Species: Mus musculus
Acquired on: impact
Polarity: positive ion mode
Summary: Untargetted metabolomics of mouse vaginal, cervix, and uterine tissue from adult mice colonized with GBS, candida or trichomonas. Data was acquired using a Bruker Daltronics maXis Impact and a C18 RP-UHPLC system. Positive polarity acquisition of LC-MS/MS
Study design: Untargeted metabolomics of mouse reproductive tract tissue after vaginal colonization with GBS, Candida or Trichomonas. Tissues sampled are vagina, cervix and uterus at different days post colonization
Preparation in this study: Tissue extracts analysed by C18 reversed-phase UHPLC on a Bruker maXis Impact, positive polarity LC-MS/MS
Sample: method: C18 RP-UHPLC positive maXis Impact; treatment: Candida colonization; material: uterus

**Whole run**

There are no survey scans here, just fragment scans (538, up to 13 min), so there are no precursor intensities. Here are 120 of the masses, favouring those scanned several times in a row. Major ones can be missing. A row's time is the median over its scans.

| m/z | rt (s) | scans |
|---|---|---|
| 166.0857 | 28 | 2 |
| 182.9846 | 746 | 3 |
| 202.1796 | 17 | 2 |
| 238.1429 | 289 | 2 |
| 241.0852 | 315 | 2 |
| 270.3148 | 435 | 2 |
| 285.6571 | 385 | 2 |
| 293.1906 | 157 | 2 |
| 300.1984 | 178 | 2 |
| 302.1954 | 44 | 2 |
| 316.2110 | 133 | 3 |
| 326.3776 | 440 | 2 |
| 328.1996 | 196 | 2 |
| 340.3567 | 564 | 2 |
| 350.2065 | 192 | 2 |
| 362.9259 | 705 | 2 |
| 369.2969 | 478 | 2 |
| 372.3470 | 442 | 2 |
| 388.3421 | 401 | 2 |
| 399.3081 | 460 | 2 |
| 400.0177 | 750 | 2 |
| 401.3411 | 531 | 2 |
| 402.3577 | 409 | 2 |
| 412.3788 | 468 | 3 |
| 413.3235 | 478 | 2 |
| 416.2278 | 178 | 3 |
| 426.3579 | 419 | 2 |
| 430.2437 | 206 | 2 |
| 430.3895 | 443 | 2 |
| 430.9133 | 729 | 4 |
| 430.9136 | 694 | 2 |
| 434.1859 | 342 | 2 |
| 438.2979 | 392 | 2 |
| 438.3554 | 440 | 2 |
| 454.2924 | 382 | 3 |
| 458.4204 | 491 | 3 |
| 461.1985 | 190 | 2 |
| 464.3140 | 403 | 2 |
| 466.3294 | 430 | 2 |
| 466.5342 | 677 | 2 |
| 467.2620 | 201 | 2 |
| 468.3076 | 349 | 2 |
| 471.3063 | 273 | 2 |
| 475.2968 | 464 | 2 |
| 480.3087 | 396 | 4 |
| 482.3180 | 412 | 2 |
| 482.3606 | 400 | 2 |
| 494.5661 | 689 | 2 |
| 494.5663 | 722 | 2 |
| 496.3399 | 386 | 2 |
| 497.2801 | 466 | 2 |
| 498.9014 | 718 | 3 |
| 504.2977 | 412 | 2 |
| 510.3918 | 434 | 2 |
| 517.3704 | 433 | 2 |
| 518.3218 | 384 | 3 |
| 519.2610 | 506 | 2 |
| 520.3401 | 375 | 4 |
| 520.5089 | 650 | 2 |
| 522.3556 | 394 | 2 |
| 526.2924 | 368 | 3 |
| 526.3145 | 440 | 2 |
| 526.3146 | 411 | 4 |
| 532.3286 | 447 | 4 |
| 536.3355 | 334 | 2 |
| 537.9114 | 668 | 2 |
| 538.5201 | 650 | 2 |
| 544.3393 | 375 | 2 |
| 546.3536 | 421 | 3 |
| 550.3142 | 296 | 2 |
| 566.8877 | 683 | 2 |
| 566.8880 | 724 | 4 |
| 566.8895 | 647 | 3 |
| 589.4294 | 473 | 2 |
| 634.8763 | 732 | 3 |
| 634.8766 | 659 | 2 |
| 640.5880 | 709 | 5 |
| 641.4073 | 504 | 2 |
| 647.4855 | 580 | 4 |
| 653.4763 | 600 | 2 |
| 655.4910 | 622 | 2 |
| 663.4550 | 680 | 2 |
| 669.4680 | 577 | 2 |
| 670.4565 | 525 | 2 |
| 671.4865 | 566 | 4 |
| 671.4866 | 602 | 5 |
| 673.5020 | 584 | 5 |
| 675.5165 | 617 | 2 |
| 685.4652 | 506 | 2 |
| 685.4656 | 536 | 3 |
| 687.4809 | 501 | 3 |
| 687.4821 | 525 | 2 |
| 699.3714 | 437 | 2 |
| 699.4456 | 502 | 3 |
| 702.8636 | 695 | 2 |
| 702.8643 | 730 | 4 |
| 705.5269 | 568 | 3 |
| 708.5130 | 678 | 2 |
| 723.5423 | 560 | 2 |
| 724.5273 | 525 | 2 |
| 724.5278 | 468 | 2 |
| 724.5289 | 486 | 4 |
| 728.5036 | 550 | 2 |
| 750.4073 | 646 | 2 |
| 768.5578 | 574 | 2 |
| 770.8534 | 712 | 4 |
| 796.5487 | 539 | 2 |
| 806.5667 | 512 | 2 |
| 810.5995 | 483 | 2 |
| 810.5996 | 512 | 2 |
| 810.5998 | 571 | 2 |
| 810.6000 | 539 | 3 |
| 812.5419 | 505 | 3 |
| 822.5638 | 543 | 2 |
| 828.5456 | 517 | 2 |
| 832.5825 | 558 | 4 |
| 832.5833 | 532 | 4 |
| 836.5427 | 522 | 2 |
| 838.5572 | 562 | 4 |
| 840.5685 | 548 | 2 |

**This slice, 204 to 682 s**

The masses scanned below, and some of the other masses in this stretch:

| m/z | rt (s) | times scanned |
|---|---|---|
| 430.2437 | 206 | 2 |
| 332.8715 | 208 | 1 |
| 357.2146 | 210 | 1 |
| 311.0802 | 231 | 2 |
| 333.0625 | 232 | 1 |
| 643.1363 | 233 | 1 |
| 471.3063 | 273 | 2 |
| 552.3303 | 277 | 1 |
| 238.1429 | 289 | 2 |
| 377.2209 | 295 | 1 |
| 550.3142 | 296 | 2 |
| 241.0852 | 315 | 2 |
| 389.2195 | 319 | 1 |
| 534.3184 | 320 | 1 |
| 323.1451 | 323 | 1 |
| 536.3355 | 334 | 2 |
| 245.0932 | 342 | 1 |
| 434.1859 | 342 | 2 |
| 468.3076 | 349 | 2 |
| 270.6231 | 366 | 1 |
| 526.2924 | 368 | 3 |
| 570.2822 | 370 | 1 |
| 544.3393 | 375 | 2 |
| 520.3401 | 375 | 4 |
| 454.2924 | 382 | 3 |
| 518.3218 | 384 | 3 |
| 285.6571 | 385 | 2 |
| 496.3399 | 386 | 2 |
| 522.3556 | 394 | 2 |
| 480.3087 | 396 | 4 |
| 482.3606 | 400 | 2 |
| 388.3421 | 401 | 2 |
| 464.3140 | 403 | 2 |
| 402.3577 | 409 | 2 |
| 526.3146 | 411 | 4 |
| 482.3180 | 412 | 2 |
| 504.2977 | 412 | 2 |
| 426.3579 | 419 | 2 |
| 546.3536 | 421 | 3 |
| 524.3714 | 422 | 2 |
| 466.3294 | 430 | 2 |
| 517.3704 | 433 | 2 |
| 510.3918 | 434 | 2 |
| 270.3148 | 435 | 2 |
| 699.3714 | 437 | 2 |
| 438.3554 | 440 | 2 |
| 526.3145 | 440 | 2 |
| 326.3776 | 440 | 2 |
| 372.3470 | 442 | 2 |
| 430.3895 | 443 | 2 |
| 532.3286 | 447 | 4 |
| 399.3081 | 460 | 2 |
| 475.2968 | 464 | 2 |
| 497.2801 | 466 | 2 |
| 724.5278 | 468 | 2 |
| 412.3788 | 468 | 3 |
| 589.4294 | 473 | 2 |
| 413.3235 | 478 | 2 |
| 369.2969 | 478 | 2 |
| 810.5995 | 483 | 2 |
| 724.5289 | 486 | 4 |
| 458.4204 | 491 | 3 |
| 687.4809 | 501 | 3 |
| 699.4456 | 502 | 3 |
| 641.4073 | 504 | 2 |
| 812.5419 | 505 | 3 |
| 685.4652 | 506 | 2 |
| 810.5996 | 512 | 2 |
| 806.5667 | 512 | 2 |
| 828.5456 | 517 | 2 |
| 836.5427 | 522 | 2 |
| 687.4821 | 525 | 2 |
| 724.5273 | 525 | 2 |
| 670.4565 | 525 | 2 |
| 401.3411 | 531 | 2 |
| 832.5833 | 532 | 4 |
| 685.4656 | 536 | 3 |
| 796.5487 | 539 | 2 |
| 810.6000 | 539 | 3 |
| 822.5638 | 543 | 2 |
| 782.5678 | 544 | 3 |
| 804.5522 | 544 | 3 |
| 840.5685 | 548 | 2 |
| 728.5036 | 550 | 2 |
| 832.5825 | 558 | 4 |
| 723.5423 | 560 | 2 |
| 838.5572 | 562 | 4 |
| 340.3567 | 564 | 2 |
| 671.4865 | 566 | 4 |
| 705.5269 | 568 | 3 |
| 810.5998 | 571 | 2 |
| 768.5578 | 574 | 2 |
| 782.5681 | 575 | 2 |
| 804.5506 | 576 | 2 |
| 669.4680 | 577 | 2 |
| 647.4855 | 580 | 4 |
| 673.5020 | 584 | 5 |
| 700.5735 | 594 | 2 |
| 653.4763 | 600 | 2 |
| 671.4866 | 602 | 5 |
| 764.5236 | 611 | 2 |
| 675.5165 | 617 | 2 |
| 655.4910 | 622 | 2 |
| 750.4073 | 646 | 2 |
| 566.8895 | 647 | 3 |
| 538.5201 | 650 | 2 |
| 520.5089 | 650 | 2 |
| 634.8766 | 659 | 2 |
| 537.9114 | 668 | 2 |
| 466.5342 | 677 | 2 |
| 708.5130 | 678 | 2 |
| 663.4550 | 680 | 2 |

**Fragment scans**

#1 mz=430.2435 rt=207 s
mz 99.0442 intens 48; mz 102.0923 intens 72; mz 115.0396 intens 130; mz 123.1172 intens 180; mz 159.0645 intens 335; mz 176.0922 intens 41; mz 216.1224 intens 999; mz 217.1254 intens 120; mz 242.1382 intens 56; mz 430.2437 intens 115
[M+H]+ of C21H35NO8, probably COC(=O)CCC(=O)OCCN1C(C)(C)CC(OC(=O)CCC(=O)OC)CC1(C)C.
Candidates for C21H35NO8 [M+H]+, with the chance of each:
  COC(=O)CCC(=O)OCCN1C(C)(C)CC(OC(=O)CCC(=O)OC)CC1(C)C (0.78)
  other (0.22)
Annotated peaks:
  430.2437: precursor
  242.1382: C12H20NO4+
  216.1224: C10H18NO4+
  176.0922: C7H14NO4+
  159.0645: C7H11O4+ (piece *CCOC(=O)CCC(=O)OC)
  123.1172: C9H15+
  115.0396: C5H7O3+ (piece *C(=O)CCC(=O)OC)
  102.0923: C5H12NO+
  99.0442: C5H7O2+

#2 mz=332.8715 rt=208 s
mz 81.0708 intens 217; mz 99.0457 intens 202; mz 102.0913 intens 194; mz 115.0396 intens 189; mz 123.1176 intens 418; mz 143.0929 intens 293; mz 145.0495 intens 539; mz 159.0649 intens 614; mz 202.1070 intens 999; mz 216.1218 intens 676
Small ions: 123.1176 C9H15+, 115.0396 C5H7O3+, 102.0913 C5H12NO+.

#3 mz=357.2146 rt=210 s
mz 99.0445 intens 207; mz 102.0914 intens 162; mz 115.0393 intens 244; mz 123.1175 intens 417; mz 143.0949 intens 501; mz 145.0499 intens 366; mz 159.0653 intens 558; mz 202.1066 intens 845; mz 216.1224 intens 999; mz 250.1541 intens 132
Probably not a sample metabolite as such: magnesium adduct ion, MgC17H34N2O2Cl+.

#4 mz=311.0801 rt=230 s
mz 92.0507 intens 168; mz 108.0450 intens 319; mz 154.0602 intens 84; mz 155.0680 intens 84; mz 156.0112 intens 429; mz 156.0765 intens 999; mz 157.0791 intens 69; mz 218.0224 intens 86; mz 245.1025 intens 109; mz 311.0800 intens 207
[M+H]+ of C12H14N4O4S, probably Sulfadimethoxine, COc1cc(NS(=O)(=O)c2ccc(N)cc2)nc(OC)n1.
Candidates for C12H14N4O4S [M+H]+, with the chance of each:
  Sulfadimethoxine, COc1cc(NS(=O)(=O)c2ccc(N)cc2)nc(OC)n1 (0.79)
  sulphamoprine, COc1cc(OC)nc(NS(=O)(=O)c2ccc(N)cc2)n1 (0.09)
  Sulfadoxine, COc1ncnc(NS(=O)(=O)c2ccc(N)cc2)c1OC (0.05)
  other (0.07)
Annotated peaks:
  311.0800: precursor
  245.1025: C12H13N4O2+
  218.0224: C6H8N3O4S+ (piece *S(=O)(=O)Nc1cc(OC)nc(OC)n1)
  156.0765: C6H10N3O2+ (piece *Nc1cc(OC)nc(OC)n1)
  156.0112: C6H6NO2S+ (piece *S(=O)(=O)c1ccc(N)cc1)
  154.0602: C6H8N3O2+ (piece *Nc1cc(OC)nc(OC)n1)
  108.0450: C6H6NO+

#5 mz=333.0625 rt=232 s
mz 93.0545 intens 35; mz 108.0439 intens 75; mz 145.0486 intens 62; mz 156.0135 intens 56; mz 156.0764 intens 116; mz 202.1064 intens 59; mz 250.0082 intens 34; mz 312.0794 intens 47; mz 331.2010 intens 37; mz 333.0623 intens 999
Elutes with scan 4, and the two masses fit one molecule, C12H14N4O4S, as [M+H]+ there and [M+Na]+ here. [M+Na]+ of C12H14N4O4S, probably Sulfadimethoxine, COc1cc(NS(=O)(=O)c2ccc(N)cc2)nc(OC)n1.
Candidates for C12H14N4O4S [M+Na]+, with the chance of each:
  Sulfadimethoxine, COc1cc(NS(=O)(=O)c2ccc(N)cc2)nc(OC)n1 (0.78)
  other (0.22)
Annotated peaks:
  333.0623: precursor
  156.0764: C6H10N3O2+ (piece *Nc1cc(OC)nc(OC)n1)
  108.0439: C6H6NO+
  93.0545: C3H9O3+

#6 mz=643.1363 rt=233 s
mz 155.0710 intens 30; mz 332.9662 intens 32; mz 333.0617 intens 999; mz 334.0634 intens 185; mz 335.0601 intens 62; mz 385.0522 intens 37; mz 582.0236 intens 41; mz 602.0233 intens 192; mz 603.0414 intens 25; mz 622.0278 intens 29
Appears at about the same time as scan 4, and together they fit one molecule, C12H14N4O4S, as [M+H]+ there and [2M+Na]+ here. That would make the ion C24H28N8NaO8S2+.

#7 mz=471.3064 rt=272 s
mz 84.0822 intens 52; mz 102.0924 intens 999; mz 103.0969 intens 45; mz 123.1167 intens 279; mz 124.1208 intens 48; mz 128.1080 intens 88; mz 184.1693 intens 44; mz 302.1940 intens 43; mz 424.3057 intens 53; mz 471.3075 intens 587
Best ion formula, uncertain: C24H43N2O7+. A better scan would help confirm this.

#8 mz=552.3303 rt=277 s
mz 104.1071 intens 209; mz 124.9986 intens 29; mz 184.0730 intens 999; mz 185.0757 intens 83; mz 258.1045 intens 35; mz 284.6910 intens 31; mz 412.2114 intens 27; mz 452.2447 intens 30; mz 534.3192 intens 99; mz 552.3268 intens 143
A weak lead: LPC 18:2;O2, C26H50NO9P, [M+H]+.
Annotated peaks:
  552.3268: precursor
  534.3192: C26H49NO8P+
  104.1071: C5H14NO+

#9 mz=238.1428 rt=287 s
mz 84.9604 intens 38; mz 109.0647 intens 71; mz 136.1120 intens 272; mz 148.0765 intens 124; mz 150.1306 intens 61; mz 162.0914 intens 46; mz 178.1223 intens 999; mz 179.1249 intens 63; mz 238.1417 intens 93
Likely formula C13H19NO3 ([M+H]+, ion C13H20NO3+).
Annotated peaks:
  238.1417: precursor
  178.1223: C11H16NO+
  162.0914: C10H12NO+
  148.0765: C9H10NO+
  136.1120: C9H14N+
  109.0647: C7H9O+

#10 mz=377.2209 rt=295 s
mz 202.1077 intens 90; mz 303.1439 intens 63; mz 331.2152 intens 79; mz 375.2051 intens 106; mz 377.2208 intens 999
Best ion formula, uncertain: C24H29N2O2+. A better scan would help confirm this.

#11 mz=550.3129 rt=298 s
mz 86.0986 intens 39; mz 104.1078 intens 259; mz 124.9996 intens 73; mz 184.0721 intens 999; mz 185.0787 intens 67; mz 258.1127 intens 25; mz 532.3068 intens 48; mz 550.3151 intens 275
Likely formula C26H48NO9P ([M+H]+, ion C26H49NO9P+).
Annotated peaks:
  550.3151: precursor
  124.9996: C2H6O4P+
  104.1078: C5H14NO+

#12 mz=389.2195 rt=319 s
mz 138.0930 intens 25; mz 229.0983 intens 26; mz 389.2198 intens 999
Best ion formula, uncertain: C21H25N8+. A better scan would help confirm this.

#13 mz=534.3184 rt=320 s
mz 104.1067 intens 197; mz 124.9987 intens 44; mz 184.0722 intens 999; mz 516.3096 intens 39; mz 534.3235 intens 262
Likely the lipid PC 18:2 (C26H48NO8P, [M+H]+).
Annotated peaks:
  534.3235: precursor
  104.1067: C5H14NO+

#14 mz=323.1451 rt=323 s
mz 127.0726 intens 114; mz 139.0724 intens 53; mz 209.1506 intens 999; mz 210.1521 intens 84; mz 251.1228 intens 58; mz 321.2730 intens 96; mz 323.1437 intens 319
Best ion formula, uncertain: C15H24NaO6+. A better scan would help confirm this.
Annotated peaks:
  323.1437: precursor
  209.1506: C11H22NaO2+
  139.0724: C6H12NaO2+
  127.0726: C5H12NaO2+

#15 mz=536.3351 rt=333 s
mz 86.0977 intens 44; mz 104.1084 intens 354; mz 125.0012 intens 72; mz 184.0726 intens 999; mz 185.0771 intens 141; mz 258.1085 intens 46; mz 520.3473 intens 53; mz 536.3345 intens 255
Likely the lipid PC 18:1 (C26H50NO8P, [M+H]+). A better scan would help confirm this.

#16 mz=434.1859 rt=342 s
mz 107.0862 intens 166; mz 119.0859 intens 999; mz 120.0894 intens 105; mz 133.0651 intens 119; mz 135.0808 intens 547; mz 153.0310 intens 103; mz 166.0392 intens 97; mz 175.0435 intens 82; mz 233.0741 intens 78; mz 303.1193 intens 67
Small ions: 135.0808 C9H11O+, 119.0859 C9H11+, 107.0862 C8H11+.

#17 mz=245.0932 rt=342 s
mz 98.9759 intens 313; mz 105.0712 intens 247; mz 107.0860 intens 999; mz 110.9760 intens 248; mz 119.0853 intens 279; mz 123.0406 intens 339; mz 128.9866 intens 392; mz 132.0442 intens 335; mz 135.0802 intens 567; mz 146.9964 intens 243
Small ions: 135.0802 C9H11O+, 119.0853 C9H11+, 107.0860 C8H11+.

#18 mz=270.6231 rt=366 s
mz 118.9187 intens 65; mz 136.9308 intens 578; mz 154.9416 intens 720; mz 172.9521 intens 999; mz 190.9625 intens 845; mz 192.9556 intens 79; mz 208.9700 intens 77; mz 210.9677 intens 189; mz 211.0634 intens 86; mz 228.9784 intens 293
Reads as inorganic or metal-containing ion.

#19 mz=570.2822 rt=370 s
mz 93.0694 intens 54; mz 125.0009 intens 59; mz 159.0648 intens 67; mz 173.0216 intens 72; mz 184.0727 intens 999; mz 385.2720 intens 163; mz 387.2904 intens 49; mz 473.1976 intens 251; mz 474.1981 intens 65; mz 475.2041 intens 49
A weak lead: LPS 22:6, C28H44NO9P, [M+H]+.
Annotated peaks:
  473.1976: C25H32NO6P+•
  387.2904: C25H39O3+
  173.0216: C3H10O6P+
  159.0648: C7H11O4+
  93.0694: C7H9+

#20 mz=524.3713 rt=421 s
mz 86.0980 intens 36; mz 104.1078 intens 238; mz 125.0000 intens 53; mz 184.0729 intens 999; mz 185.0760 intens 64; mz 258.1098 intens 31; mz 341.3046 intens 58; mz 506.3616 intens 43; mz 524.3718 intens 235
Lipid: LPC 18:0 (C26H54NO7P, [M+H]+).
Annotated peaks:
  524.3718: precursor
  506.3616: C26H53NO6P+
  341.3046: C21H41O3+
  125.0000: C2H6O4P+
  104.1078: C5H14NO+

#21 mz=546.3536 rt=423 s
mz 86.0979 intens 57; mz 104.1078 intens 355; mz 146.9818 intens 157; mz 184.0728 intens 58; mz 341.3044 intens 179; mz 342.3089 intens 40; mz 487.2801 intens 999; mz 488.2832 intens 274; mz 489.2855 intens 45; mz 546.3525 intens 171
Comes out with scan 20, and together they fit one molecule, C26H54NO7P, as [M+H]+ there and [M+Na]+ here. Lipid LPC 18:0 (C26H54NO7P, [M+Na]+), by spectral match.
Annotated peaks:
  546.3525: precursor
  487.2801: C23H45NaO7P+
  341.3044: C21H41O3+
  146.9818: C2H5NaO4P+
  104.1078: C5H14NO+

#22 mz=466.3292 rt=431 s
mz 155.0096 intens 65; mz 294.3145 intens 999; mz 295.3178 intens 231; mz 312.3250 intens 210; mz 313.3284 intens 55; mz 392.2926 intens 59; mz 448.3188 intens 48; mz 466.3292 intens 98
Likely formula C23H48NO6P ([M+H]+, ion C23H49NO6P+).
Candidates for C23H48NO6P [M+H]+, with the chance of each:
  CCCCCCCCC=CCCCCCCCCNCCOP(=O)(O)OCC(O)CO (in silico) (0.09)
  other (0.91)
Annotated peaks:
  466.3292: precursor
  448.3188: C23H47NO5P+
  392.2926: C20H43NO4P+
  312.3250: C20H42NO+
  294.3145: C20H40N+
  155.0096: C3H8O5P+

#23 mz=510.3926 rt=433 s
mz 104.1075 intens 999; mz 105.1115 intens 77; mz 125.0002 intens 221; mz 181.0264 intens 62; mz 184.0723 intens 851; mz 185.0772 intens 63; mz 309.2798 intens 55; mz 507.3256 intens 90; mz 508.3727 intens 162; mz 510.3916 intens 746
Lipid LPC O-18:0 (C26H56NO6P, [M+H]+), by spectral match.
Annotated peaks:
  510.3916: precursor
  181.0264: C5H10O5P+
  125.0002: C2H6O4P+
  104.1075: C5H14NO+

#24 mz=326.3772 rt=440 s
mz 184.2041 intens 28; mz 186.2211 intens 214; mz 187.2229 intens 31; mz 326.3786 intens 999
[M]+ of C22H48N: Didecyl-dimethylammonium, CCCCCCCCCC[N+](C)(C)CCCCCCCCCC, or an isomer much like it. Class: Organonitrogen compounds.
Annotated peaks:
  326.3786: precursor
  186.2211: C12H28N+

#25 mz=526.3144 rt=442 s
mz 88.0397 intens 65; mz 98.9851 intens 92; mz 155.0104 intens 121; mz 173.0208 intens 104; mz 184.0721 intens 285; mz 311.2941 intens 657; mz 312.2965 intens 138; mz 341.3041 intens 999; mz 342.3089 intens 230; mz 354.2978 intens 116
The ion is C24H49NO9P+. Class: Glycerophospholipids.
Annotated peaks:
  341.3041: C21H41O3+
  311.2941: C20H39O2+
  173.0208: C3H10O6P+
  155.0104: C3H8O5P+
  98.9851: H4O4P+
  88.0397: C3H6NO2+

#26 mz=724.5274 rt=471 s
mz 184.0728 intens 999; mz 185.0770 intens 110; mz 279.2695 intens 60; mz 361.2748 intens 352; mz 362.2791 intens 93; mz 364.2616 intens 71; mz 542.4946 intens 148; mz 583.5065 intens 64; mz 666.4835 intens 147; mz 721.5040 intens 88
The ion is C41H75NO7P+. Class: Glycerophospholipids.
Annotated peaks:
  666.4835: C38H69NO6P+
  583.5065: C39H67O3+
  542.4946: C36H64NO2+
  364.2616: C18H39NO4P+
  361.2748: C23H37O3+
  279.2695: C19H35O+

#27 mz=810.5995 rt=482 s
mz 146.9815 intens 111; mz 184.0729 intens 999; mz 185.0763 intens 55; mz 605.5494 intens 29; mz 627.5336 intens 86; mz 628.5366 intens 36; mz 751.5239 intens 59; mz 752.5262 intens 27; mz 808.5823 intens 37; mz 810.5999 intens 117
The ion is C44H86NNaO8P+. Class: Glycerophospholipids.
Annotated peaks:
  810.5999: precursor
  751.5239: C41H77NaO8P+
  146.9815: C2H5NaO4P+

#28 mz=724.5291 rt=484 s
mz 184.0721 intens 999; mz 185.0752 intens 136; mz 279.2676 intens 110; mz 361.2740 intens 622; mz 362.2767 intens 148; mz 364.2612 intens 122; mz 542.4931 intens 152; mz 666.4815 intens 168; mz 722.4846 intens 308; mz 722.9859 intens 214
The ion is C41H75NO7P+.
Annotated peaks:
  542.4931: C36H64NO2+
  364.2612: C18H39NO4P+
  361.2740: C23H37O3+
  279.2676: C19H35O+

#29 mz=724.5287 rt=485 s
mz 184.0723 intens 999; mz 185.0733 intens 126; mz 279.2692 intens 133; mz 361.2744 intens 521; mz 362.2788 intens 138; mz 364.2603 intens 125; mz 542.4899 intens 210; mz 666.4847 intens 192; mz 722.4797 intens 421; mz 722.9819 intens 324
The ion is C41H75NO7P+. Class: Glycerophospholipids.
Annotated peaks:
  666.4847: C38H69NO6P+
  364.2603: C18H39NO4P+
  361.2744: C23H37O3+
  279.2692: C19H35O+

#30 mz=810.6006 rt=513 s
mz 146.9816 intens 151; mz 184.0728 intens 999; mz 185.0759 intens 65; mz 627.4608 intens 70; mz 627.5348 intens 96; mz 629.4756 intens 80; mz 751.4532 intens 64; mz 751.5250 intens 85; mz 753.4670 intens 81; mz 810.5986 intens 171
The ion is C44H86NNaO8P+.
Annotated peaks:
  810.5986: precursor
  751.5250: C41H77NaO8P+
  146.9816: C2H5NaO4P+

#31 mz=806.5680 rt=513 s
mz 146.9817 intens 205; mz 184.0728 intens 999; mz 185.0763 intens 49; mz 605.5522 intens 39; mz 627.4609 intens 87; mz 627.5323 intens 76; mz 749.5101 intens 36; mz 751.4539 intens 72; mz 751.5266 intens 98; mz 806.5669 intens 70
Likely formula C46H80NO8P ([M+H]+, ion C46H81NO8P+).
Annotated peaks:
  806.5669: precursor
  751.5266: C43H76O8P+
  627.5323: C41H71O4+

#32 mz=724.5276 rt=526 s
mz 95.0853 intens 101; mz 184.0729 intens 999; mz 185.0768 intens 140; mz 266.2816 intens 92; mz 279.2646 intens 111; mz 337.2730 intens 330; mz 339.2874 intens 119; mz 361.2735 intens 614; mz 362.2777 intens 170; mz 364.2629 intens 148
The ion is C41H75NO7P+.
Annotated peaks:
  364.2629: C25H34NO+
  361.2735: C23H37O3+
  337.2730: C21H37O3+
  95.0853: C7H11+

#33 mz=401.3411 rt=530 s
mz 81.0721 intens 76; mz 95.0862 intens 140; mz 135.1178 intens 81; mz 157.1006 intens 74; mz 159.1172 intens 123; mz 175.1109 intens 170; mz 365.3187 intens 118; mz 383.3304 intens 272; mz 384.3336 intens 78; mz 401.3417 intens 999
Likely formula C27H44O2 ([M+H]+, ion C27H45O2+).
Annotated peaks:
  401.3417: precursor
  383.3304: C27H43O+
  365.3187: C27H41+
  175.1109: C12H15O+
  159.1172: C12H15+
  157.1006: C12H13+
  135.1178: C10H15+
  95.0862: C7H11+

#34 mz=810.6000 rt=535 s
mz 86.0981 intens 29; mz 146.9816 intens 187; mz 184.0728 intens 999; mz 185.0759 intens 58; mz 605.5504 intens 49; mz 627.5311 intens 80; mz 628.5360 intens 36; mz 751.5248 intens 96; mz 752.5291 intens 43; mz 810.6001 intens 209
The ion is C44H86NNaO8P+. Class: Glycerophospholipids.
Annotated peaks:
  810.6001: precursor
  751.5248: C41H77NaO8P+
  627.5311: C39H72NaO4+
  146.9816: C2H5NaO4P+

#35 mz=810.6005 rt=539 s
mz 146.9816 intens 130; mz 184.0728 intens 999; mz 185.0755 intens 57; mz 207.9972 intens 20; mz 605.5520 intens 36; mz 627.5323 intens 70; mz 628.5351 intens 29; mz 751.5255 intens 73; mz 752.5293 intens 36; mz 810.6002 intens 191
The ion is C44H86NNaO8P+.
Annotated peaks:
  810.6002: precursor
  751.5255: C41H77NaO8P+
  146.9816: C2H5NaO4P+

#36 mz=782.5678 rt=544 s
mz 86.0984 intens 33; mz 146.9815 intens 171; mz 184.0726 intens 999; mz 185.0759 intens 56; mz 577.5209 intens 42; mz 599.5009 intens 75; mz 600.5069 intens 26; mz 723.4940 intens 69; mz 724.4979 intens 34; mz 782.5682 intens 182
The ion is C42H82NNaO8P+.
Annotated peaks:
  782.5682: precursor
  723.4940: C39H73NaO8P+
  577.5209: C37H69O4+
  146.9815: C2H5NaO4P+

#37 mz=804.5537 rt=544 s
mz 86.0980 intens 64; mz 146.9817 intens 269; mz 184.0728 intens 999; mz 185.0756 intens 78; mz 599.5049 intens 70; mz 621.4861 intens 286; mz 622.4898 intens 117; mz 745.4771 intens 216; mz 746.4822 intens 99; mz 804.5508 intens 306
The ion is C44H80NNaO8P+.
Annotated peaks:
  804.5508: precursor
  745.4771: C41H71NaO8P+
  599.5049: C39H67O4+
  146.9817: C2H5NaO4P+

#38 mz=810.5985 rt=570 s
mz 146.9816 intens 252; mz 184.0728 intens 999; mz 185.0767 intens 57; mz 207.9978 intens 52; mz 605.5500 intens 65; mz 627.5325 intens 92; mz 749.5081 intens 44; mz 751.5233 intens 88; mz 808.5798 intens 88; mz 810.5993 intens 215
The ion is C44H86NNaO8P+.
Annotated peaks:
  810.5993: precursor
  751.5233: C41H77NaO8P+
  207.9978: C3H8NNaO6P+
  146.9816: C2H5NaO4P+

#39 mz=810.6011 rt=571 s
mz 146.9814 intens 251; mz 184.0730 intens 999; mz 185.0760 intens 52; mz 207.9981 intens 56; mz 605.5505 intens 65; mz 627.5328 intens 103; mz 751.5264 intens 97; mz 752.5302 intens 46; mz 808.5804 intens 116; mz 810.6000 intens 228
The ion is C44H86NNaO8P+. Class: Glycerophospholipids.
Annotated peaks:
  810.6000: precursor
  751.5264: C41H77NaO8P+
  207.9981: C3H8NNaO6P+
  146.9814: C2H5NaO4P+

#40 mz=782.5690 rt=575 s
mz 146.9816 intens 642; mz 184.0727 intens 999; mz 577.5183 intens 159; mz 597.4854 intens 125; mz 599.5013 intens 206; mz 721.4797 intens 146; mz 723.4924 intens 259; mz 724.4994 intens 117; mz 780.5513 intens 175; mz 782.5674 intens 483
The ion is C42H82NNaO8P+.
Annotated peaks:
  782.5674: precursor
  723.4924: C39H73NaO8P+
  146.9816: C2H5NaO4P+

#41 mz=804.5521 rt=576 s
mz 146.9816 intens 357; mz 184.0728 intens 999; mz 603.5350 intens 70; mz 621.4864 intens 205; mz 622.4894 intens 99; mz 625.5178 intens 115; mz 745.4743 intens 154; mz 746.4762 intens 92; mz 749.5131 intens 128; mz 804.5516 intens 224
[M+H]+ of PC 38:7, C46H78NO8P.
Annotated peaks:
  804.5516: precursor
  749.5131: C43H74O8P+
  746.4762: C42H69NO8P+
  603.5350: C39H71O4+

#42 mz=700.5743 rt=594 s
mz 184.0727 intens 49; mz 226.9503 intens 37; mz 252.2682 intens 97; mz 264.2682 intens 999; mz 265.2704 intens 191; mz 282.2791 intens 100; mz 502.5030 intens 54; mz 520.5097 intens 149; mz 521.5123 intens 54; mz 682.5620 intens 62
hexosylceramide; HexCer 18:1;O2/16:0; C40H77NO8; [M+H]+.
Annotated peaks:
  682.5620: C40H76NO7+
  520.5097: C34H66NO2+
  282.2791: C18H36NO+
  264.2682: C18H34N+
  252.2682: C17H34N+

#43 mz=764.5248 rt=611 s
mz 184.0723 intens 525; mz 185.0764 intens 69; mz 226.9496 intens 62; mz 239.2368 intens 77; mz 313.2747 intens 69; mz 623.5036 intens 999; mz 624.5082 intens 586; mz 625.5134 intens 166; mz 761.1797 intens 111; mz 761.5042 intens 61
The ion is C43H75NO8P+. Class: Glycerophospholipids.
Annotated peaks:
  623.5036: C41H67O4+
  313.2747: C19H37O3+
  239.2368: C16H31O+

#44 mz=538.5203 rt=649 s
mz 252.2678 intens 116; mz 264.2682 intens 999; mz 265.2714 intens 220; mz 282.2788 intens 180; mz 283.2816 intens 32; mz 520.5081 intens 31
[M+H]+ of Cer 18:1;O2/16:0, C34H67NO3 (rule-based lipid annotation).
Annotated peaks:
  282.2788: C18H36NO+
  264.2682: C18H34N+
  252.2678: C17H34N+

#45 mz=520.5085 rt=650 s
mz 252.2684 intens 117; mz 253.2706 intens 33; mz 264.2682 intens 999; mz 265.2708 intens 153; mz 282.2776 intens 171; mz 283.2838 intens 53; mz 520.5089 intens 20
Comes out with scan 44, and together they fit one molecule, C34H67NO3, as [M+H]+ there and [M+H-H2O]+ here. Level 3: Cer 18:1;O2/16:0 | C34H67NO3 | [M+H-H2O]+.
Annotated peaks:
  520.5089: precursor
  264.2682: C18H34N+
  252.2684: C17H34N+

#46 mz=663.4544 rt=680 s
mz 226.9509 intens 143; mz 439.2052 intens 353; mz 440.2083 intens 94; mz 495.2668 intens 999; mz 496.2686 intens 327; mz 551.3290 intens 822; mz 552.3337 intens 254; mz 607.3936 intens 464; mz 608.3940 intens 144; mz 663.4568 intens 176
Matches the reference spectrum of Tris(2,4-di-tert-butylphenyl)phosphate. Formula C42H63O4P, ion [M+H]+, structure CC(C)(C)c1ccc(OP(=O)(Oc2ccc(C(C)(C)C)cc2C(C)(C)C)Oc2ccc(C(C)(C)C)cc2C(C)(C)C)c(C(C)(C)C)c1.
Annotated peaks:
  663.4568: precursor
  607.3936: C38H56O4P+
  551.3290: C34H48O4P+
  495.2668: C30H40O4P+
  439.2052: C26H32O4P+

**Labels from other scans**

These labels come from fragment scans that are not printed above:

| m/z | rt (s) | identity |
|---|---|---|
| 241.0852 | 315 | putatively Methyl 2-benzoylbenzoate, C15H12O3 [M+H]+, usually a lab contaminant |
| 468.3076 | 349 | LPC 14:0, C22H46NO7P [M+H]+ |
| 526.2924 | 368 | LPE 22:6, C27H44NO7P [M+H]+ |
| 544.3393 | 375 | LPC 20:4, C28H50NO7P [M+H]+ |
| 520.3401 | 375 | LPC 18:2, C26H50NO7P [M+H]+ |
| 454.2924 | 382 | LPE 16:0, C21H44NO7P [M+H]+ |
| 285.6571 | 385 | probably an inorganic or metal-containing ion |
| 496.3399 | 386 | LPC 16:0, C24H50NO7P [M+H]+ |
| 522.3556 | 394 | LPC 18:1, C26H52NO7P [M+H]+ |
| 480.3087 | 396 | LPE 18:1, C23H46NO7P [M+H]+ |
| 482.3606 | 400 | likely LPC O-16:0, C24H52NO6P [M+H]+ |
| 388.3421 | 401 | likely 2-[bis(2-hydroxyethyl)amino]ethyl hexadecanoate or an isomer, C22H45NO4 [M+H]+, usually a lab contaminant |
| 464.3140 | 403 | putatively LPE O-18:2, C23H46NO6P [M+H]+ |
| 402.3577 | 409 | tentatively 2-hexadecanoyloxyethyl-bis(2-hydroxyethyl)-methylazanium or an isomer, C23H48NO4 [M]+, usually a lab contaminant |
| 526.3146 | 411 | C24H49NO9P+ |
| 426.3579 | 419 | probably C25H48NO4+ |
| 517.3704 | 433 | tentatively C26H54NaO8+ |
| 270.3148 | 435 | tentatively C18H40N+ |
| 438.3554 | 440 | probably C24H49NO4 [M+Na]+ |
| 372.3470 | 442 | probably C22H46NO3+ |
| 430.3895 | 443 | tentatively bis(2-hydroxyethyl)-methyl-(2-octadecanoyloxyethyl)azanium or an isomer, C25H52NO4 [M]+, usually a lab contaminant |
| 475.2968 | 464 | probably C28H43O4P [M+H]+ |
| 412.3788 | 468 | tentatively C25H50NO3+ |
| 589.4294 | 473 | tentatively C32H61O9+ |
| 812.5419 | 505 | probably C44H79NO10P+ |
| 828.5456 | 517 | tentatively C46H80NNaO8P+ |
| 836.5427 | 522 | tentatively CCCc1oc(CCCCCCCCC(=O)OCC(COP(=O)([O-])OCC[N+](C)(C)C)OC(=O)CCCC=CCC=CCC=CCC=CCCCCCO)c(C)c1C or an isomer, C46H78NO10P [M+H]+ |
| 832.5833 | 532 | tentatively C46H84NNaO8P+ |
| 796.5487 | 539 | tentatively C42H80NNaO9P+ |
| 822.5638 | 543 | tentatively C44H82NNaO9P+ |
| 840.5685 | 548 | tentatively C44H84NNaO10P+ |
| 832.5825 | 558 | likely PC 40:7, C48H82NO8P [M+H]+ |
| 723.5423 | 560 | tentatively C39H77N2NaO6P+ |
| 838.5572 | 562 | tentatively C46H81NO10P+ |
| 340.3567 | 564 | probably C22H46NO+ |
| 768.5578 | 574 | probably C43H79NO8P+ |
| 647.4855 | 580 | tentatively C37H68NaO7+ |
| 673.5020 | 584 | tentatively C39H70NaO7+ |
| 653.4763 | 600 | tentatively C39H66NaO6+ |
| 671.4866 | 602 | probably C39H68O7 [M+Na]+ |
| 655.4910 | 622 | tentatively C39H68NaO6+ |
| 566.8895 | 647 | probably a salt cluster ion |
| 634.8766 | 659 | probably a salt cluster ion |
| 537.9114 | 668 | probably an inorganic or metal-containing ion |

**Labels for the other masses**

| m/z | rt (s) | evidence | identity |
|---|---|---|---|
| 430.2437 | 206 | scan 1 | likely COC(=O)CCC(=O)OCCN1C(C)(C)CC(OC(=O)CCC(=O)OC)CC1(C)C, C21H35NO8 [M+H]+, usually a lab contaminant |
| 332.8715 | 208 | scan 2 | unlabelled |
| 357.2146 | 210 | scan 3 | probably a magnesium adduct ion |
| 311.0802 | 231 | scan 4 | likely Sulfadimethoxine, C12H14N4O4S [M+H]+, often an added standard |
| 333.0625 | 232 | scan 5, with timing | probably [M+Na]+ of the molecule that gives 311.0802 (likely Sulfadimethoxine), often an added standard |
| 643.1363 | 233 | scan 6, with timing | probably [2M+Na]+ of the molecule that gives 311.0802 (likely Sulfadimethoxine), often an added standard |
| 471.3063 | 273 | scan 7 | tentatively C24H43N2O7+ |
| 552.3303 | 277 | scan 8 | tentatively LPC 18:2;O2, C26H50NO9P [M+H]+ |
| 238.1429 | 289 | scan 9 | probably C13H19NO3 [M+H]+ |
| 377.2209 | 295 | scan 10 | tentatively C24H29N2O2+ |
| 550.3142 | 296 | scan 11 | probably C26H48NO9P [M+H]+ |
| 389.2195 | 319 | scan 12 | tentatively C21H25N8+ |
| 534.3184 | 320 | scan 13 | likely PC 18:2, C26H48NO8P [M+H]+ |
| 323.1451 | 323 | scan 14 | tentatively C15H24NaO6+ |
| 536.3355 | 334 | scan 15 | likely PC 18:1, C26H50NO8P [M+H]+ |
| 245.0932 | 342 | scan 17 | unlabelled |
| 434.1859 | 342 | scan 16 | unlabelled |
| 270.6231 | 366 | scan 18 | probably an inorganic or metal-containing ion |
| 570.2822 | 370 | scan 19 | tentatively LPS 22:6, C28H44NO9P [M+H]+ |
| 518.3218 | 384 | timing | probably [M+Na]+ of the molecule that gives 496.3399 (LPC 16:0) |
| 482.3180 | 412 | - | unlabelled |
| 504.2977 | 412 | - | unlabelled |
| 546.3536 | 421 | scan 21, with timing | probably [M+Na]+ of the molecule that gives 524.3714 (LPC 18:0) |
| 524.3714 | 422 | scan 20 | LPC 18:0, C26H54NO7P [M+H]+ |
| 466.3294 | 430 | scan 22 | probably C23H48NO6P [M+H]+ |
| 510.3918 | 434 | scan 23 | putatively LPC O-18:0, C26H56NO6P [M+H]+ |
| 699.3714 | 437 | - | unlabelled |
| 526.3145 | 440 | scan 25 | C24H49NO9P+ |
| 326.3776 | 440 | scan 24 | Didecyl-dimethylammonium or an isomer, C22H48N [M]+, usually a lab contaminant |
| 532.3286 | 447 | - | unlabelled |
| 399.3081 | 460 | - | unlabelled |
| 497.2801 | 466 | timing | probably [M+Na]+ of the molecule that gives 475.2968 (C28H43O4P) |
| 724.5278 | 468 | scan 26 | C41H75NO7P+ |
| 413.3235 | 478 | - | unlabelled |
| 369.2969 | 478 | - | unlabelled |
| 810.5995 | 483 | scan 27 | C44H86NNaO8P+ |
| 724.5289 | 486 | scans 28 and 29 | C41H75NO7P+ |
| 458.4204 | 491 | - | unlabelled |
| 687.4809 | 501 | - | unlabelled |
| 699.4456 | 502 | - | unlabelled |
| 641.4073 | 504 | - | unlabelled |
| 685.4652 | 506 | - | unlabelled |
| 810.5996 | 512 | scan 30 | C44H86NNaO8P+ |
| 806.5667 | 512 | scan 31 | probably C46H80NO8P [M+H]+ |
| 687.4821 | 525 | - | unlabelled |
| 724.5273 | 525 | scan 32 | C41H75NO7P+ |
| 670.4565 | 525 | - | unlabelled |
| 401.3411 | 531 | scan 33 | probably C27H44O2 [M+H]+ |
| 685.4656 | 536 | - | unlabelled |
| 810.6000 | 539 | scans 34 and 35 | C44H86NNaO8P+ |
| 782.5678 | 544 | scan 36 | C42H82NNaO8P+ |
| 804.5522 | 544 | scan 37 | C44H80NNaO8P+ |
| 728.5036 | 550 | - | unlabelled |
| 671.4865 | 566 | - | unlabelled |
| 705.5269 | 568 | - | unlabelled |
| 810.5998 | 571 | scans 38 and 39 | C44H86NNaO8P+ |
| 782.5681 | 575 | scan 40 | C42H82NNaO8P+ |
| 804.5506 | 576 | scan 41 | PC 38:7, C46H78NO8P [M+H]+ |
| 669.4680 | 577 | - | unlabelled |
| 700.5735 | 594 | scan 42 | HexCer 18:1;O2/16:0, C40H77NO8 [M+H]+ |
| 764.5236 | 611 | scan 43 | C43H75NO8P+ |
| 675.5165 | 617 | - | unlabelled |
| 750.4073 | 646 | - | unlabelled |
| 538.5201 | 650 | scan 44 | Cer 18:1;O2/16:0, C34H67NO3 [M+H]+ |
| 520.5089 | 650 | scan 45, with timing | probably [M+H-H2O]+ of the molecule that gives 538.5201 (Cer 18:1;O2/16:0) |
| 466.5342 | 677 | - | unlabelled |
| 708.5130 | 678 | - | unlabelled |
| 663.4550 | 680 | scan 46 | putatively Tris(2,4-di-tert-butylphenyl)phosphate, C42H63O4P [M+H]+, usually a lab contaminant |

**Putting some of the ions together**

- At 231 s, 3 masses probably come from one molecule, likely Sulfadimethoxine (C12H14N4O4S), often an added standard: 311.0802 [M+H]+, 333.0625 [M+Na]+ and 643.1363 [2M+Na]+.
- At 386 s, 2 masses probably come from one molecule, LPC 16:0 (C24H50NO7P): 496.3399 [M+H]+ and 518.3218 [M+Na]+.
- At 422 s, 2 masses probably come from one molecule, LPC 18:0 (C26H54NO7P): 524.3714 [M+H]+ and 546.3536 [M+Na]+.
- At 464 s, 2 masses probably come from one molecule, C28H43O4P: 475.2968 [M+H]+ and 497.2801 [M+Na]+.
- At 650 s, 2 masses probably come from one molecule, Cer 18:1;O2/16:0 (C34H67NO3): 538.5201 [M+H]+ and 520.5089 [M+H-H2O]+.